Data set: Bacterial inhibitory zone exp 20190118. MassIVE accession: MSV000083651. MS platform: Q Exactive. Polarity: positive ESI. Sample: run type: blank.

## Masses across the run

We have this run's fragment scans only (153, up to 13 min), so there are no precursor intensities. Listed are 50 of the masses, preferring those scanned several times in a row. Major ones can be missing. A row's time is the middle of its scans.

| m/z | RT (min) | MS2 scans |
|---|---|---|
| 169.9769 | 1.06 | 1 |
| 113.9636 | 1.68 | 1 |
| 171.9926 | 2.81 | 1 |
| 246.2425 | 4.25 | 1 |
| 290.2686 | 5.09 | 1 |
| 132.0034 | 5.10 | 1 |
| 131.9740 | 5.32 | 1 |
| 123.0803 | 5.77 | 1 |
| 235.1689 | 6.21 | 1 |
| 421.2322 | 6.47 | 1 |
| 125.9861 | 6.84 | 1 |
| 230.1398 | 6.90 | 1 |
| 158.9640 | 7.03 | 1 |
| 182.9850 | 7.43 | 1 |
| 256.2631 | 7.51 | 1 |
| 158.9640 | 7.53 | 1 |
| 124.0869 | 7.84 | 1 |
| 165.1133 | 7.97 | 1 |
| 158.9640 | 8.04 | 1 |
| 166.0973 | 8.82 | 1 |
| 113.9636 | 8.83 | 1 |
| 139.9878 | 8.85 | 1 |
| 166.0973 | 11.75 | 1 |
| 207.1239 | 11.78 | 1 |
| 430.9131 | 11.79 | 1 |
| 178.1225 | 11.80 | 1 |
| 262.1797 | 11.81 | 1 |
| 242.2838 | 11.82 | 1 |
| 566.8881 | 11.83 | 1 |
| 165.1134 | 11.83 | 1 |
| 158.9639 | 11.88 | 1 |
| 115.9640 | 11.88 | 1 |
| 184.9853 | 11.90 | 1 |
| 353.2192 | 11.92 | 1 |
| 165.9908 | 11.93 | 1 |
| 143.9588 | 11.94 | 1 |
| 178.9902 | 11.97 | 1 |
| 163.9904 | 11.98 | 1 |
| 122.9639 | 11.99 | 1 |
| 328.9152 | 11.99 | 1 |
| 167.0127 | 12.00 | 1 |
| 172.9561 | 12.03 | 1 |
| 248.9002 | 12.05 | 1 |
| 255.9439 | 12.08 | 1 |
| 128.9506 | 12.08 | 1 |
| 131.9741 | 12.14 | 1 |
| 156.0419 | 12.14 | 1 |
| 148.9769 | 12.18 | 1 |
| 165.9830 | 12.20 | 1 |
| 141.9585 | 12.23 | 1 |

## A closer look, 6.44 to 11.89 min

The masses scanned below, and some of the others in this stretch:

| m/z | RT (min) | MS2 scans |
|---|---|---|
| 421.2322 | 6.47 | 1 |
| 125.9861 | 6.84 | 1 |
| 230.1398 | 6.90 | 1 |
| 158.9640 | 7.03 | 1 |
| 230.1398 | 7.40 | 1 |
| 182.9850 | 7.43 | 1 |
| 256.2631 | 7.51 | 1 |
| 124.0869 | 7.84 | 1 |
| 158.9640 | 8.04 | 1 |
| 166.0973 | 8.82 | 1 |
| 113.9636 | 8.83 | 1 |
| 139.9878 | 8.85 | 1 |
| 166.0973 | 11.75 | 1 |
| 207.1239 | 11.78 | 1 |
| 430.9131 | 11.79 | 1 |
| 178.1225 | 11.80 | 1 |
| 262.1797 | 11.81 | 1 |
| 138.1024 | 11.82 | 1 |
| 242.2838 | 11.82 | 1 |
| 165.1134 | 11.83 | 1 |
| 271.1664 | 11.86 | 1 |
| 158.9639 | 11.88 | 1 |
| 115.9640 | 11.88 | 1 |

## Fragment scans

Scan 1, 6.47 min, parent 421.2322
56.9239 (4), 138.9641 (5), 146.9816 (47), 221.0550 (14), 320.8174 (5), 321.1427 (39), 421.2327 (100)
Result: C18H39NaO7P+; most likely C18H39O7P as [M+Na]+. No structure assigned.
Annotated peaks: 146.9816: C2H5NaO4P+; 221.0550: C6H15NaO5P+; 321.1427: C12H27NaO6P+ (loss of C6H12O); 421.2327: precursor
Candidates for C18H39O7P [M+Na]+, with the chance of each: Tri(butoxyethyl)phosphate, CCCCOCCOP(=O)(OCCOCCCC)OCCOCCCC (17%); something else (83%)

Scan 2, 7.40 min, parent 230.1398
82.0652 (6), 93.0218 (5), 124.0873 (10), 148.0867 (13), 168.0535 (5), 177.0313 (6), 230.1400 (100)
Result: Ion formula C12H16N5+; adduct and structure open.
Annotated peaks: 82.0652: C5H8N+ (loss of C7H8N4); 124.0873: C6H10N3+ (loss of C6H6N2); 148.0867: C8H10N3+ (loss of C4H6N2); 230.1400: precursor

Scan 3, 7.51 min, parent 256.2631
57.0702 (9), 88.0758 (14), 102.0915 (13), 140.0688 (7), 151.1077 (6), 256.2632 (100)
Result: C16H34NO+; most likely C16H33NO as [M+H]+. No structure assigned.
Annotated peaks: 57.0702: C4H9+ (loss of C12H25NO); 88.0758: C4H10NO+ (loss of C12H24); 102.0915: C5H12NO+ (loss of C11H22); 256.2632: precursor
Candidates for C16H33NO [M+H]+, with the chance of each: 4-Dodecylmorpholine, CCCCCCCCCCCCN1CCOCC1 (42%); Palmitamide, CCCCCCCCCCCCCCCC(N)=O (11%); something else (47%)

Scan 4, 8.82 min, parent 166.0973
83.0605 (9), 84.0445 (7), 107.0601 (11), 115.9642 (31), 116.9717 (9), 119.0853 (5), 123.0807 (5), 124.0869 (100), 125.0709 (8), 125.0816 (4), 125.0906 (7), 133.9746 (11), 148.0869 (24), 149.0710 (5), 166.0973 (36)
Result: C8H12N3O+; most likely C8H11N3O as [M+H]+. No structure assigned.
Annotated peaks: 83.0605: C4H7N2+ (loss of C4H5NO); 84.0445: C4H6NO+ (loss of C4H6N2); 107.0601: C6H7N2+ (loss of C2H5NO); 124.0869: C6H10N3+ (loss of C2H2O); 125.0709: C6H9N2O+ (loss of C2H3N); 148.0869: C8H10N3+ (loss of H2O); 149.0710: C8H9N2O+ (loss of NH3); 166.0973: precursor

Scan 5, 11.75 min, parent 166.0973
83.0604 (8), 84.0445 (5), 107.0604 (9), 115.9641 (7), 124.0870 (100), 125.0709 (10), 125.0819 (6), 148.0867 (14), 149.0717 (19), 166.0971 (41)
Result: Ion formula C8H12N3O+; adduct and structure open.
Annotated peaks: 83.0604: C4H7N2+ (loss of C4H5NO); 84.0445: C4H6NO+ (loss of C4H6N2); 107.0604: C6H7N2+ (loss of C2H5NO); 124.0870: C6H10N3+ (loss of C2H2O); 125.0709: C6H9N2O+ (loss of C2H3N); 148.0867: C8H10N3+ (loss of H2O); 149.0717: C8H9N2O+ (loss of NH3); 166.0971: precursor

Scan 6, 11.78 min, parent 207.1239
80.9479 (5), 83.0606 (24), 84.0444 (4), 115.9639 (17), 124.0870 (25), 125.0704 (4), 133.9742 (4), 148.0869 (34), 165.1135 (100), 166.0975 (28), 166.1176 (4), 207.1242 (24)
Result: Ion formula C10H15N4O+; adduct and structure open.
Annotated peaks: 83.0606: C4H7N2+ (loss of C6H8N2O); 84.0444: C4H6NO+ (loss of C6H9N3); 124.0870: C6H10N3+ (loss of C4H5NO); 125.0704: C6H9N2O+ (loss of C4H6N2); 148.0869: C8H10N3+ (loss of C2H5NO); 165.1135: C8H13N4+ (loss of C2H2O); 166.0975: C8H12N3O+ (loss of C2H3N); 207.1242: precursor

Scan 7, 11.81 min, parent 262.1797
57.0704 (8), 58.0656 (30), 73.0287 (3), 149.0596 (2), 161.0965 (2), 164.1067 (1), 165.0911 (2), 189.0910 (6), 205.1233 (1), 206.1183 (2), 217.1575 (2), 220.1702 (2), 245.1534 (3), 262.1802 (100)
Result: Ion formula C16H24NO2+; adduct and structure open.
Annotated peaks: 57.0704: C4H9+; 58.0656: C3H8N+; 73.0287: C3H5O2+ (loss of C13H19N); 149.0596: C9H9O2+ (loss of C7H15N); 161.0965: C11H13O+ (loss of C5H11NO); 164.1067: C10H14NO+ (loss of C6H10O); 165.0911: C10H13O2+ (loss of C6H11N); 189.0910: C12H13O2+ (loss of C4H11N); 205.1233: C13H17O2+ (loss of C3H7N); 206.1183: C12H16NO2+ (loss of C4H8); 220.1702: C14H22NO+ (loss of C2H2O); 245.1534: C16H21O2+ (loss of NH3); 262.1802: precursor

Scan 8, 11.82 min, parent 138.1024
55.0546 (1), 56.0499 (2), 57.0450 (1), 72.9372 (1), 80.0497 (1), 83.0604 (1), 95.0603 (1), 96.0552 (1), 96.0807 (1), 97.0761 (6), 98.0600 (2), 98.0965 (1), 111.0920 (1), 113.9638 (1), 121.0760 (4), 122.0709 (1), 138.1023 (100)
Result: Ion formula C7H12N3+; adduct and structure open.
Annotated peaks: 55.0546: C4H7+ (loss of C3H5N3); 56.0499: C3H6N+ (loss of C4H6N2); 57.0450: C2H5N2+ (loss of C5H7N); 80.0497: C5H6N+ (loss of C2H6N2); 83.0604: C4H7N2+ (loss of C3H5N); 95.0603: C5H7N2+ (loss of C2H5N); 96.0552: C4H6N3+ (loss of C3H6); 96.0807: C6H10N+ (loss of CH2N2); 97.0761: C5H9N2+ (loss of C2H3N); 98.0965: C6H12N+ (loss of CN2); 111.0920: C6H11N2+ (loss of HCN); 121.0760: C7H9N2+ (loss of NH3); 122.0709: C6H8N3+ (loss of CH4); 138.1023: precursor

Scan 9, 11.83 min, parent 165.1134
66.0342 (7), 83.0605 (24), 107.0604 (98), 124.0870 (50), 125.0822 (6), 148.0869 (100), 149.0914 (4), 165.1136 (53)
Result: Ion formula C8H13N4+; adduct and structure open.
Annotated peaks: 66.0342: C4H4N+ (loss of C4H9N3); 83.0605: C4H7N2+ (loss of C4H6N2); 107.0604: C6H7N2+ (loss of C2H6N2); 124.0870: C6H10N3+ (loss of C2H3N); 125.0822: C5H9N4+ (loss of C3H4); 148.0869: C8H10N3+ (loss of NH3); 165.1136: precursor

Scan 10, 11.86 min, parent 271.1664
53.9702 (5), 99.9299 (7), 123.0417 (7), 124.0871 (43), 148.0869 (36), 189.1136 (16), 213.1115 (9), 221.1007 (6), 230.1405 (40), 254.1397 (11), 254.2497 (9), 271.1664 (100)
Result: Ion C14H19N6+; neutral C14H18N6, RDBE 9; structure open.
Annotated peaks: 124.0871: C6H10N3+ (loss of C8H9N3); 148.0869: C8H10N3+ (loss of C6H9N3); 189.1136: C10H13N4+ (loss of C4H6N2); 230.1405: C12H16N5+ (loss of C2H3N); 254.1397: C14H16N5+ (loss of NH3); 271.1664: precursor

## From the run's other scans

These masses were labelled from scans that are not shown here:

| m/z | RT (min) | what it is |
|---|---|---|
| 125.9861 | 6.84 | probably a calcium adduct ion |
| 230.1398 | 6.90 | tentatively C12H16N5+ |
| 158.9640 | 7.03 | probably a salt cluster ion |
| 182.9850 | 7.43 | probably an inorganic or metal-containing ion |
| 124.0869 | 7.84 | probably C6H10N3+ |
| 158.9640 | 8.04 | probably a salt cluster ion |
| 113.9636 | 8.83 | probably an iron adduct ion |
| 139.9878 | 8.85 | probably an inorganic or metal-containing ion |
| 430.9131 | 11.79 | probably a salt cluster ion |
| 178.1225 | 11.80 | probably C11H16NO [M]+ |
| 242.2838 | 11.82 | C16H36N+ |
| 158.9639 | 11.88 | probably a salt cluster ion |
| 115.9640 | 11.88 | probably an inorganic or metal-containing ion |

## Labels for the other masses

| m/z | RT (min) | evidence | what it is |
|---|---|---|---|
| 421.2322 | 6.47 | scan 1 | probably C18H39O7P [M+Na]+ |
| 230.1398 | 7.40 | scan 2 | C12H16N5+ |
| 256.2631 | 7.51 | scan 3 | probably C16H33NO [M+H]+ |
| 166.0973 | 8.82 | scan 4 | probably C8H11N3O [M+H]+ |
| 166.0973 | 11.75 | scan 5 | C8H12N3O+ |
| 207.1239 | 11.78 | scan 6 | C10H15N4O+ |
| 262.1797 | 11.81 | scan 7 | C16H24NO2+ |
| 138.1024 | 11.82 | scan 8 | C7H12N3+ |
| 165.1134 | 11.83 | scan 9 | C8H13N4+ |
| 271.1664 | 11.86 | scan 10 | C14H19N6+ |